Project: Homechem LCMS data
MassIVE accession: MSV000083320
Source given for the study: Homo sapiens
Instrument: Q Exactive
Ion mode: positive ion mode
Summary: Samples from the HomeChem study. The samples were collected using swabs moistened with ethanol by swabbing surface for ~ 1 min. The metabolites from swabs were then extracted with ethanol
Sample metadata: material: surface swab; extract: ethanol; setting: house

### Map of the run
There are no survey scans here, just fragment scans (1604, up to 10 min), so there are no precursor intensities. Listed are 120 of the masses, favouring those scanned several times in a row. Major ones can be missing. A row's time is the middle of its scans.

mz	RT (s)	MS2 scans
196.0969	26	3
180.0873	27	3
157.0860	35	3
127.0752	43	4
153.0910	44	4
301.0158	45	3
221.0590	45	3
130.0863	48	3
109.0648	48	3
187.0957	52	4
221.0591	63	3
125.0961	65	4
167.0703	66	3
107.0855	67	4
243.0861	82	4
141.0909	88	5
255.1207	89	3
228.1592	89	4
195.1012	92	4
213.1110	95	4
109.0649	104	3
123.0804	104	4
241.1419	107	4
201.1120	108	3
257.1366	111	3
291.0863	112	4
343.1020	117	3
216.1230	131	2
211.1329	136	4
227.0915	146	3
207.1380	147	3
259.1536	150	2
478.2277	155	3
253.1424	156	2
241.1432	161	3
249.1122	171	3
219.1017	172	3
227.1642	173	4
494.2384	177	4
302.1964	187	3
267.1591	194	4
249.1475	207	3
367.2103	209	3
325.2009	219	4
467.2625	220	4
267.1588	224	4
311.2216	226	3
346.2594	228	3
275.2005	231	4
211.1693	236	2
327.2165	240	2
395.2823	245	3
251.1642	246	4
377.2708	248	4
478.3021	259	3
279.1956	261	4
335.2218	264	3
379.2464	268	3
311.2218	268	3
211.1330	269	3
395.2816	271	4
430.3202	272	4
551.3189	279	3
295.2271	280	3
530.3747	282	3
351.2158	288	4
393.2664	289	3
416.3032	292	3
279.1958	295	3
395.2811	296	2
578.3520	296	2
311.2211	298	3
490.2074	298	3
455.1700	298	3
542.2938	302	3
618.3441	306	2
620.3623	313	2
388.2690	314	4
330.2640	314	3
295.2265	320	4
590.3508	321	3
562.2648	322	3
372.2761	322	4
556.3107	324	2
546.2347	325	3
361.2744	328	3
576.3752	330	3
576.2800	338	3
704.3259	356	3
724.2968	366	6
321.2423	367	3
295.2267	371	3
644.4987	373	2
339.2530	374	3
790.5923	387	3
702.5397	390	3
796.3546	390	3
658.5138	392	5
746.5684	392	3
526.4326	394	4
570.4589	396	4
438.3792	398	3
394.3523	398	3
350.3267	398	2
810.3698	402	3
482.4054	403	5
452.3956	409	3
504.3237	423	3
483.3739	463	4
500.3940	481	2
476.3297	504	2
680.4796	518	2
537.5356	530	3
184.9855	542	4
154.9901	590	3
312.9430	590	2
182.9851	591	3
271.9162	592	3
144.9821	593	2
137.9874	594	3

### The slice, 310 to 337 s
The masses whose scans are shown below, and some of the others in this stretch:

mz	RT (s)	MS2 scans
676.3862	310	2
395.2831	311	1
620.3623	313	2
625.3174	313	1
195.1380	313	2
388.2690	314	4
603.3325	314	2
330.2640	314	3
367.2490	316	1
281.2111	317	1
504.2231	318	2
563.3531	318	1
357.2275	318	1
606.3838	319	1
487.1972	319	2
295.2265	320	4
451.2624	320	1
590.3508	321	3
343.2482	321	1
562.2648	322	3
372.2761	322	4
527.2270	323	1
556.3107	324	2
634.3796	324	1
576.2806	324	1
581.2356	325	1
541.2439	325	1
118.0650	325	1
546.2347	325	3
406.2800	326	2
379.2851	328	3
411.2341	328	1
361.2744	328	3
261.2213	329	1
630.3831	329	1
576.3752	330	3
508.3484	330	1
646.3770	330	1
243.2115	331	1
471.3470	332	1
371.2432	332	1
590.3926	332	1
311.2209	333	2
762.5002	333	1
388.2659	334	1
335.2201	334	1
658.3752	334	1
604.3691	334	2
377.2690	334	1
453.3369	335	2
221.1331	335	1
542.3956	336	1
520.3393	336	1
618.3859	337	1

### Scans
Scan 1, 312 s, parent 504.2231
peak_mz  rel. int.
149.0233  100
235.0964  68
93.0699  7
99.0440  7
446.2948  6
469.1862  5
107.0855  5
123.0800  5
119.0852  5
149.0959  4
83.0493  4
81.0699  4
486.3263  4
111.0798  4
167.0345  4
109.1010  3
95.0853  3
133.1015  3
Ion C26H34NO9+, likely [M+NH4]+ of C26H30O9; structure open. A better scan would help confirm this. Estimated probability 0.81.
Peak formulas, by exact mass: 81.0699: C6H9+ | 83.0493: C5H7O+ | 93.0699: C7H9+ | 99.0440: C5H7O2+ | 107.0855: C8H11+ | 119.0852: C9H11+ | 149.0233: C8H5O3+ | 149.0959: C10H13O+ | 235.0964: C13H15O4+ | 469.1862: C26H29O8+ (H2O + NH3 lost)

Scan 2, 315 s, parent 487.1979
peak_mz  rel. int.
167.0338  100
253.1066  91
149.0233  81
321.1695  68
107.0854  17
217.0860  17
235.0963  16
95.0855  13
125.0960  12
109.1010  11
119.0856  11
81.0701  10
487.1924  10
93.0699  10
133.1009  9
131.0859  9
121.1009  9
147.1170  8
Elutes with scan 1, and the two masses fit one molecule, C26H30O9, as [M+NH4]+ there and [M+H]+ here. So this ion is probably C26H31O9+.
Peak formulas, by exact mass: 81.0701: C6H9+ | 93.0699: C7H9+ | 95.0855: C7H11+ | 107.0854: C8H11+ | 109.1010: C8H13+ | 119.0856: C9H11+ | 131.0859: C10H11+ | 147.1170: C11H15+ | 149.0233: C8H5O3+ | 167.0338: C8H7O4+ | 217.0860: C13H13O3+ | 235.0963: C13H15O4+ | 253.1066: C13H17O5+ | 321.1695: C18H25O5+ | 487.1924: C26H31O9+ precursor

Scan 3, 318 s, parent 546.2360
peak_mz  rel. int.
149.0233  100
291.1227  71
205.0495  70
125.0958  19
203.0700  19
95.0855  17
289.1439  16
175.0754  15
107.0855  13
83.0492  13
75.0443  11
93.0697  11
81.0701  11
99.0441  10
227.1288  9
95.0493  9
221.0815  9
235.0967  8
Small ions: 107.0855 C8H11+, 99.0441 C5H7O2+, 95.0855 C7H11+, 95.0493 C6H7O+, 93.0697 C7H9+, 83.0492 C5H7O+, 81.0701 C6H9+, 75.0443 C3H7O2+.

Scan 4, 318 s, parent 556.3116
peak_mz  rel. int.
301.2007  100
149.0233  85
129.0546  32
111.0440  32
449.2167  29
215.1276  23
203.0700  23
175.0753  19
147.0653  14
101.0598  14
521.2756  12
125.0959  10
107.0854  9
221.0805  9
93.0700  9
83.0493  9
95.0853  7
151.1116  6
Ion formula probably C28H46NO10+. Estimated probability 0.82.
Peak formulas, by exact mass: 83.0493: C5H7O+ | 93.0700: C7H9+ | 95.0853: C7H11+ | 101.0598: C5H9O2+ | 107.0854: C8H11+ | 111.0440: C6H7O2+ | 129.0546: C6H9O3+ | 147.0653: C6H11O4+ | 149.0233: C8H5O3+ | 151.1116: C10H15O+ | 175.0753: C11H11O2+ | 203.0700: C12H11O3+ | 215.1276: C11H19O4+ | 221.0805: C12H13O4+ | 301.2007: C16H29O5+ | 521.2756: C28H41O9+ (H2O + NH3 lost)

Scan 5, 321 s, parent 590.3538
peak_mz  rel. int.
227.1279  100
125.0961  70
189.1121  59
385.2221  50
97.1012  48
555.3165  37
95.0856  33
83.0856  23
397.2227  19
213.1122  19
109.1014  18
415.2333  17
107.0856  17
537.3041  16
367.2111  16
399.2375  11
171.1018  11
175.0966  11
Ranked ion formulas (unconfirmed): C29H52NO11+ 0.76. Under C29H52NO11+: assigned product ions: 555.3165 C29H47O10+, 537.3041 C29H45O9+, 415.2333 C21H35O8+, 399.2375 C21H35O7+, 397.2227 C21H33O7+, 385.2221 C20H33O7+, 367.2111 C20H31O6+, 227.1279 C12H19O4+, 213.1122 C11H17O4+, 189.1121 C9H17O4+, 175.0966 C8H15O4+, 171.1018 C9H15O3+, 109.1014 C8H13+, 107.0856 C8H11+, 97.1012 C7H13+, 95.0856 C7H11+, 83.0856 C6H11+. Mass differences fit H2O + NH3 to 555.3165.

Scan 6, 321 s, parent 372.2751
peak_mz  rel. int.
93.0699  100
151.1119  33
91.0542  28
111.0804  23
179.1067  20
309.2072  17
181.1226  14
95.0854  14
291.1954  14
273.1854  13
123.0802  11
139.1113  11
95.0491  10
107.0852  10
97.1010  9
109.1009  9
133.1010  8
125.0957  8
Ion C20H38NO5+, likely [M+NH4]+ of C20H34O5; structure open. A better scan would help confirm this. Estimated probability 0.78.
Peak formulas, by exact mass: 91.0542: C7H7+ | 93.0699: C7H9+ | 95.0491: C6H7O+ | 95.0854: C7H11+ | 97.1010: C7H13+ | 107.0852: C8H11+ | 109.1009: C8H13+ | 111.0804: C7H11O+ | 139.1113: C9H15O+ | 151.1119: C10H15O+ | 179.1067: C11H15O2+ | 181.1226: C11H17O2+ | 273.1854: C18H25O2+ | 291.1954: C18H27O3+ | 309.2072: C18H29O4+

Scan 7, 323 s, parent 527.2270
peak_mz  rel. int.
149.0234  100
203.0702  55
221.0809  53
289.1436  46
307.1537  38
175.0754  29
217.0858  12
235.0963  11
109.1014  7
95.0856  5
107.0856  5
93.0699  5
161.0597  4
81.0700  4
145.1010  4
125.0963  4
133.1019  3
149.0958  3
Ion formula probably C29H35O9+. Estimated probability 0.63.
Peak formulas, by exact mass: 81.0700: C6H9+ | 93.0699: C7H9+ | 95.0856: C7H11+ | 107.0856: C8H11+ | 109.1014: C8H13+ | 149.0234: C8H5O3+ | 161.0597: C10H9O2+ | 175.0754: C11H11O2+ | 203.0702: C12H11O3+ | 217.0858: C13H13O3+ | 221.0809: C12H13O4+ | 235.0963: C13H15O4+ | 289.1436: C17H21O4+ | 307.1537: C17H23O5+

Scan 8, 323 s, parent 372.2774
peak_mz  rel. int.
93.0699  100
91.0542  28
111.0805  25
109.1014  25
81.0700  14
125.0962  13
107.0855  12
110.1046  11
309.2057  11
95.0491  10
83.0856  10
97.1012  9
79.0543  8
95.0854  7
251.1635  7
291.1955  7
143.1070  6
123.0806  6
Small ions: 143.1070 C8H15O2+, 111.0805 C7H11O+, 109.1014 C8H13+, 107.0855 C8H11+, 97.1012 C7H13+, 95.0854 C7H11+, 95.0491 C6H7O+, 93.0699 C7H9+, 91.0542 C7H7+, 83.0856 C6H11+, 81.0700 C6H9+, 79.0543 C6H7+. Often a marker: 91.0542 (benzyl or tropylium); isomers are possible.

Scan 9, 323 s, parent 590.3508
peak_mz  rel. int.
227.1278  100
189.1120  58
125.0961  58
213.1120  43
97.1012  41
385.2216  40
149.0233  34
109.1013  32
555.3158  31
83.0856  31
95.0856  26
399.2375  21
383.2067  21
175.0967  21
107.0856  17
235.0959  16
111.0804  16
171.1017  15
Ranked ion formulas (unconfirmed): C29H52NO11+ 0.19. Small ions: 171.1017 C9H15O3+, 111.0804 C7H11O+, 109.1013 C8H13+, 107.0856 C8H11+, 97.1012 C7H13+, 95.0856 C7H11+, 83.0856 C6H11+.

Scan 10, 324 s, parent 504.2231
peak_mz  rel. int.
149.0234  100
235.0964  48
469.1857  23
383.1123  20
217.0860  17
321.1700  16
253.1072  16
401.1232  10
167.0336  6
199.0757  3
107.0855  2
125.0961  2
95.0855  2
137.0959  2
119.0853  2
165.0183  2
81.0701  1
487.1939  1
Ion C26H34NO9+, likely [M+NH4]+ of C26H30O9; structure open. Estimated probability 0.98.
Peak formulas, by exact mass: 149.0234: C8H5O3+ | 167.0336: C8H7O4+ | 217.0860: C13H13O3+ | 235.0964: C13H15O4+ | 253.1072: C13H17O5+ | 321.1700: C18H25O5+ | 401.1232: C21H21O8+ | 469.1857: C26H29O8+ (H2O + NH3 lost)

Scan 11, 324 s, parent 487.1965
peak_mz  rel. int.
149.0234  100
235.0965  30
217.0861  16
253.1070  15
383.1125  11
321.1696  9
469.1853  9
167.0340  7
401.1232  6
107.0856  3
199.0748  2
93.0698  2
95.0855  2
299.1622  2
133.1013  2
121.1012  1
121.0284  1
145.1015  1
This mass peaks at the same time as that of scan 1, and the two masses fit one molecule, C26H30O9, as [M+NH4]+ there and [M+H]+ here. So this ion is probably C26H31O9+.
Peak formulas, by exact mass: 149.0234: C8H5O3+ | 167.0340: C8H7O4+ | 217.0861: C13H13O3+ | 235.0965: C13H15O4+ | 253.1070: C13H17O5+ | 321.1696: C18H25O5+ | 383.1125: C21H19O7+ | 401.1232: C21H21O8+ (C5H10O lost) | 469.1853: C26H29O8+ (H2O lost)

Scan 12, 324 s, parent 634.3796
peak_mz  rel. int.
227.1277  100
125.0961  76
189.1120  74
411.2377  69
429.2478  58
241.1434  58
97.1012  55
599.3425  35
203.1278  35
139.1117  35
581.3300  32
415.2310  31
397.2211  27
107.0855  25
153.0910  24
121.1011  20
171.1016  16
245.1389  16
Ion formula probably C31H56NO12+.
Peak formulas, by exact mass: 97.1012: C7H13+ | 107.0855: C8H11+ | 139.1117: C9H15O+ | 153.0910: C9H13O2+ | 171.1016: C9H15O3+ | 189.1120: C9H17O4+ | 203.1278: C10H19O4+ | 227.1277: C12H19O4+ | 241.1434: C13H21O4+ | 245.1389: C12H21O5+ | 397.2211: C21H33O7+ | 411.2377: C22H35O7+ | 415.2310: C21H35O8+ | 429.2478: C22H37O8+ | 581.3300: C31H49O10+ (2 H2O + NH3 lost) | 599.3425: C31H51O11+ (H2O + NH3 lost)

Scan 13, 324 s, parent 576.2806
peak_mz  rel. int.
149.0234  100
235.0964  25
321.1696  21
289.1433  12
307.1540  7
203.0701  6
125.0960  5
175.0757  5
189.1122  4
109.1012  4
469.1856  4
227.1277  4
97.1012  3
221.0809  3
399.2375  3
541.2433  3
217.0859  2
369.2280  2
Ion C30H42NO10+, likely [M+NH4]+ of C30H38O10; structure open. Estimated probability 0.76.
Peak formulas, by exact mass: 149.0234: C8H5O3+ | 175.0757: C11H11O2+ | 189.1122: C9H17O4+ | 203.0701: C12H11O3+ | 235.0964: C13H15O4+ | 289.1433: C17H21O4+ | 307.1540: C17H23O5+ | 321.1696: C18H25O5+

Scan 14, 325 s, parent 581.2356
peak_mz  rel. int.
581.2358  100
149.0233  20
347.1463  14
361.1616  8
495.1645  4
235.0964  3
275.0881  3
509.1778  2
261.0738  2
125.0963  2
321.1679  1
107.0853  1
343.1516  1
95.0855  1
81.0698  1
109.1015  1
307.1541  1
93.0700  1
Appears at about the same time as scan 13, and together they fit one molecule, C30H38O10, as [M+NH4]+ there and [M+Na]+ here. The ion is then C30H38NaO10+.
Peak formulas, by exact mass: 81.0698: C6H9+ | 93.0700: C7H9+ | 95.0855: C7H11+ | 107.0853: C8H11+ | 109.1015: C8H13+ | 149.0233: C8H5O3+ | 235.0964: C13H15O4+ | 261.0738: C12H14NaO5+ | 275.0881: C13H16NaO5+ | 307.1541: C17H23O5+ | 321.1679: C16H26NaO5+ | 343.1516: C18H24NaO5+ | 347.1463: C17H24NaO6+ | 361.1616: C18H26NaO6+ | 509.1778: C26H30NaO9+ (C4H8O lost) | 581.2358: C30H38NaO10+ precursor

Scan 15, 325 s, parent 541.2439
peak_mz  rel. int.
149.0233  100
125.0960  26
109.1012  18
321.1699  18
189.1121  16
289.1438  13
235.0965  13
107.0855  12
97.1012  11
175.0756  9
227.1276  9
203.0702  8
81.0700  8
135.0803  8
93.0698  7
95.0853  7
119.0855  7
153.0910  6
Elutes with scan 13, and together they fit one molecule, C30H38O10, as [M+NH4]+ there and [M+H-H2O]+ here. Without that clue: Ranked ion formulas (unconfirmed): C30H37O9+ 0.73; C31H41O4S2+ 0.10. Under C30H37O9+: assigned ions: 321.1699 C18H25O5+, 289.1438 C17H21O4+, 235.0965 C13H15O4+, 227.1276 C12H19O4+, 203.0702 C12H11O3+, 189.1121 C9H17O4+, 175.0756 C11H11O2+, 153.0910 C9H13O2+, 149.0233 C8H5O3+, 119.0855 C9H11+, 109.1012 C8H13+, 107.0855 C8H11+, 97.1012 C7H13+, 95.0853 C7H11+, 93.0698 C7H9+, 81.0700 C6H9+.

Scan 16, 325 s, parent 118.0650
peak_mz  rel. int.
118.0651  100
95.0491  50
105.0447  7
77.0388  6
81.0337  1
Ion formula probably C8H8N+.

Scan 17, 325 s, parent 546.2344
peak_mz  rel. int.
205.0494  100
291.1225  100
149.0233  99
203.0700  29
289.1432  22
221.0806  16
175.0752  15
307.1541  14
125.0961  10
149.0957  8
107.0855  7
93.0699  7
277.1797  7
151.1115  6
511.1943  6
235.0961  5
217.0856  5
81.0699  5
Ranked ion formulas (unconfirmed): C28H36NO10+ 0.47. Small ions: 151.1115 C10H15O+, 107.0855 C8H11+, 93.0699 C7H9+.

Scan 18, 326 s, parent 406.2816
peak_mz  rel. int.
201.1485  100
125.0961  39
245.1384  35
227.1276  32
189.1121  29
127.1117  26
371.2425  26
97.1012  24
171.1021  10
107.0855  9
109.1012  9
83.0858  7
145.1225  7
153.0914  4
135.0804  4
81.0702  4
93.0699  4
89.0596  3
Ion formula probably C20H40NO7+.
Peak formulas, by exact mass: 83.0858: C6H11+ | 97.1012: C7H13+ | 107.0855: C8H11+ | 109.1012: C8H13+ | 127.1117: C8H15O+ | 145.1225: C8H17O2+ | 153.0914: C9H13O2+ | 171.1021: C9H15O3+ | 189.1121: C9H17O4+ | 201.1485: C11H21O3+ | 245.1384: C12H21O5+ | 371.2425: C20H35O6+ (H2O + NH3 lost)

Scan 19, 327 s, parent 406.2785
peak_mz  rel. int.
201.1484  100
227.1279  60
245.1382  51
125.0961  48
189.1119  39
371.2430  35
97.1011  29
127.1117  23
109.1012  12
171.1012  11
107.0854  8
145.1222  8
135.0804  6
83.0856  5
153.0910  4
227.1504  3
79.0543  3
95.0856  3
Ion formula probably C20H40NO7+.
Peak formulas, by exact mass: 83.0856: C6H11+ | 97.1011: C7H13+ | 107.0854: C8H11+ | 109.1012: C8H13+ | 127.1117: C8H15O+ | 145.1222: C8H17O2+ | 171.1012: C9H15O3+ | 189.1119: C9H17O4+ | 201.1484: C11H21O3+ | 245.1382: C12H21O5+ | 371.2430: C20H35O6+ (H2O + NH3 lost)

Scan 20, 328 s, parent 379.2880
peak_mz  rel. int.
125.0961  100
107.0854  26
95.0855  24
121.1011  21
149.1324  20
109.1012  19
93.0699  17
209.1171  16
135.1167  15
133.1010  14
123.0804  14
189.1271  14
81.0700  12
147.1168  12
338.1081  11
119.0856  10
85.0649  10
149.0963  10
Ranked ion formulas (unconfirmed): C20H43O4S+ 0.86. If right, neutral C20H42O4S, [M+H]+. Under C20H43O4S+: assigned product ions: 149.1324 C11H17+, 149.0963 C10H13O+, 147.1168 C11H15+, 135.1167 C10H15+, 119.0856 C9H11+, 109.1012 C8H13+, 107.0854 C8H11+, 95.0855 C7H11+, 93.0699 C7H9+, 85.0649 C5H9O+, 81.0700 C6H9+.

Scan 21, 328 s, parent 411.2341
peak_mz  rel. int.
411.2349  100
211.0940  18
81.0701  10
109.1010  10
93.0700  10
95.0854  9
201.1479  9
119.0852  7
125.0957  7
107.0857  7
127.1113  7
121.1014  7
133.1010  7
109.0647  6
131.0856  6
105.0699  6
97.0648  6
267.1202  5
Ion formula probably C20H36NaO7+.
Peak formulas, by exact mass: 81.0701: C6H9+ | 93.0700: C7H9+ | 95.0854: C7H11+ | 97.0648: C6H9O+ | 105.0699: C8H9+ | 107.0857: C8H11+ | 109.0647: C7H9O+ | 109.1010: C8H13+ | 119.0852: C9H11+ | 127.1113: C8H15O+ | 131.0856: C10H11+ | 201.1479: C11H21O3+ | 211.0940: C9H16NaO4+ | 267.1202: C12H20NaO5+ | 411.2349: C20H36NaO7+ precursor

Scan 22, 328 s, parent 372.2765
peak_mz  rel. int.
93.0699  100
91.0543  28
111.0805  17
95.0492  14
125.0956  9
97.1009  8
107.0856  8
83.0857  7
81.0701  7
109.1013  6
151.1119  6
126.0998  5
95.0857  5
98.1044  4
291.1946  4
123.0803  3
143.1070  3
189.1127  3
Ion C20H38NO5+, likely [M+NH4]+ of C20H34O5; structure open. Estimated probability 0.82.
Peak formulas, by exact mass: 81.0701: C6H9+ | 83.0857: C6H11+ | 91.0543: C7H7+ | 93.0699: C7H9+ | 95.0492: C6H7O+ | 95.0857: C7H11+ | 97.1009: C7H13+ | 107.0856: C8H11+ | 109.1013: C8H13+ | 111.0805: C7H11O+ | 151.1119: C10H15O+ | 291.1946: C18H27O3+

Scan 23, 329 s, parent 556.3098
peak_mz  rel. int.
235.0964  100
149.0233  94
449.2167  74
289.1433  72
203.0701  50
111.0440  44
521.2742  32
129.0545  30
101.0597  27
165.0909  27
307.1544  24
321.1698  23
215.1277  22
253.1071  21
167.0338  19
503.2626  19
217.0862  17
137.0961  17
Ion C28H46NO10+, likely [M+NH4]+ of C28H42O10; structure open. Estimated probability 0.77.
Peak formulas, by exact mass: 101.0597: C5H9O2+ | 111.0440: C6H7O2+ | 129.0545: C6H9O3+ | 137.0961: C9H13O+ | 149.0233: C8H5O3+ | 165.0909: C10H13O2+ | 167.0338: C8H7O4+ | 203.0701: C12H11O3+ | 215.1277: C11H19O4+ | 217.0862: C13H13O3+ | 235.0964: C13H15O4+ | 253.1071: C13H17O5+ | 289.1433: C17H21O4+ | 307.1544: C17H23O5+ | 321.1698: C18H25O5+ | 503.2626: C28H39O8+ (2 H2O + NH3 lost) | 521.2742: C28H41O9+ (H2O + NH3 lost)

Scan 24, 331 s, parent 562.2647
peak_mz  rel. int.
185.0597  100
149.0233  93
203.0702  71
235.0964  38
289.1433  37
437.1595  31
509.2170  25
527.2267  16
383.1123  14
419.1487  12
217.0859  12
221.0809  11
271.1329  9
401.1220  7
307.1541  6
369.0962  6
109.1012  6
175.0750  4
Ion C29H40NO10+, likely [M+NH4]+ of C29H36O10; structure open. Estimated probability 0.90.
Peak formulas, by exact mass: 109.1012: C8H13+ | 149.0233: C8H5O3+ | 175.0750: C11H11O2+ | 185.0597: C12H9O2+ | 203.0702: C12H11O3+ | 217.0859: C13H13O3+ | 221.0809: C12H13O4+ | 235.0964: C13H15O4+ | 271.1329: C17H19O3+ | 289.1433: C17H21O4+ | 307.1541: C17H23O5+ | 401.1220: C21H21O8+ | 509.2170: C29H33O8+ (2 H2O + NH3 lost) | 527.2267: C29H35O9+ (H2O + NH3 lost)

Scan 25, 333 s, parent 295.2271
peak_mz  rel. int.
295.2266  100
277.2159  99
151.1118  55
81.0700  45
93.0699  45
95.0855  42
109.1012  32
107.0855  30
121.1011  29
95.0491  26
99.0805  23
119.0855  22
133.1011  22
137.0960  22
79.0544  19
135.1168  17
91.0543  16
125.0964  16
Ion formula C18H31O3+; adduct and structure open. Estimated probability 1.00.
Peak formulas, by exact mass: 79.0544: C6H7+ | 81.0700: C6H9+ | 91.0543: C7H7+ | 93.0699: C7H9+ | 95.0491: C6H7O+ | 95.0855: C7H11+ | 99.0805: C6H11O+ | 107.0855: C8H11+ | 109.1012: C8H13+ | 119.0855: C9H11+ | 135.1168: C10H15+ | 137.0960: C9H13O+ | 151.1118: C10H15O+ | 277.2159: C18H29O2+ (H2O lost) | 295.2266: C18H31O3+ precursor

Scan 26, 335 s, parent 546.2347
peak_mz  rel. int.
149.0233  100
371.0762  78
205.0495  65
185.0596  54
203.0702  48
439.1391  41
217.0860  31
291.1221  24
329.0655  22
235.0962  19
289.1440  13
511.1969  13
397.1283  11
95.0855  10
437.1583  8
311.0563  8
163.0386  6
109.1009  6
Ranked ion formulas (unconfirmed): C28H36NO10+ 0.39. Mass differences fit H2O + NH3 to 511.1969. Small ions: 109.1009 C8H13+, 95.0855 C7H11+.

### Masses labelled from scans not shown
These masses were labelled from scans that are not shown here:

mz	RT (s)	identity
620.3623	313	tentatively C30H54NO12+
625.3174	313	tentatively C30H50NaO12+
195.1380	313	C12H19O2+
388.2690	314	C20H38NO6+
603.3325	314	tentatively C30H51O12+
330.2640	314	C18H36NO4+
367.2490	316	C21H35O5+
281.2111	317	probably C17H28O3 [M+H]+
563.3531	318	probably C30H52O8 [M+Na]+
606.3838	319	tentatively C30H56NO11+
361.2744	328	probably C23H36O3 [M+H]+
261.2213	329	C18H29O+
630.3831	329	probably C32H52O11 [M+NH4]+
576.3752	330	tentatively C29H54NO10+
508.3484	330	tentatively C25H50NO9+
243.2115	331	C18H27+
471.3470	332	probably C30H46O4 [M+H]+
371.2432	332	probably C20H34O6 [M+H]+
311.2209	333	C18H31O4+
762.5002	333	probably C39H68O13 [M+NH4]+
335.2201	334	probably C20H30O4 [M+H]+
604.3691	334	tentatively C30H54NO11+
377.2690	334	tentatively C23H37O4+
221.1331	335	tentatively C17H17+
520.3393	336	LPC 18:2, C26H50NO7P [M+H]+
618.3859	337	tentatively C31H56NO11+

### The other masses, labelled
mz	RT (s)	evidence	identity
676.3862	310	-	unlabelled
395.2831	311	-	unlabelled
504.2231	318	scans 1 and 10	probably C26H30O9 [M+NH4]+
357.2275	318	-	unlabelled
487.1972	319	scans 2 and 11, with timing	probably [M+H]+ of the molecule that gives 504.2231 (C26H30O9)
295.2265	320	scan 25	C18H31O3+
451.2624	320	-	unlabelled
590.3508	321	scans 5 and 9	unlabelled
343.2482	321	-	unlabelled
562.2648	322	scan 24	probably C29H36O10 [M+NH4]+
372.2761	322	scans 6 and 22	probably C20H34O5 [M+NH4]+
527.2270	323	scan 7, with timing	probably [M+H-H2O]+ of the molecule that gives 562.2648 (C29H36O10)
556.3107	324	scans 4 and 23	probably C28H42O10 [M+NH4]+
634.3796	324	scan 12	tentatively C31H56NO12+
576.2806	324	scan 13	probably C30H38O10 [M+NH4]+
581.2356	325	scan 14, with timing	probably [M+Na]+ of the molecule that gives 576.2806 (C30H38O10)
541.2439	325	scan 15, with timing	probably [M+H-H2O]+ of the molecule that gives 576.2806 (C30H38O10)
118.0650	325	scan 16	tentatively C8H8N+
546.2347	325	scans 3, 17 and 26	unlabelled
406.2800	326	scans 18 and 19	tentatively C20H40NO7+
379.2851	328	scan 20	unlabelled
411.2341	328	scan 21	tentatively C20H36NaO7+
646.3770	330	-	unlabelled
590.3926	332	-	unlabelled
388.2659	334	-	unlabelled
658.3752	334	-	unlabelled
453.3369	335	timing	probably [M+H-H2O]+ of the molecule that gives 471.3470 (C30H46O4)
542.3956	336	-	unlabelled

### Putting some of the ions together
- At 318 s, 2 masses probably come from one molecule, C26H30O9: 504.2231 [M+NH4]+ and 487.1972 [M+H]+.
- At 322 s, 2 masses probably come from one molecule, C29H36O10: 562.2648 [M+NH4]+ and 527.2270 [M+H-H2O]+.
- At 324 s, 3 masses probably come from one molecule, C30H38O10: 576.2806 [M+NH4]+, 581.2356 [M+Na]+ and 541.2439 [M+H-H2O]+.
- At 332 s, 2 masses probably come from one molecule, C30H46O4: 471.3470 [M+H]+ and 453.3369 [M+H-H2O]+.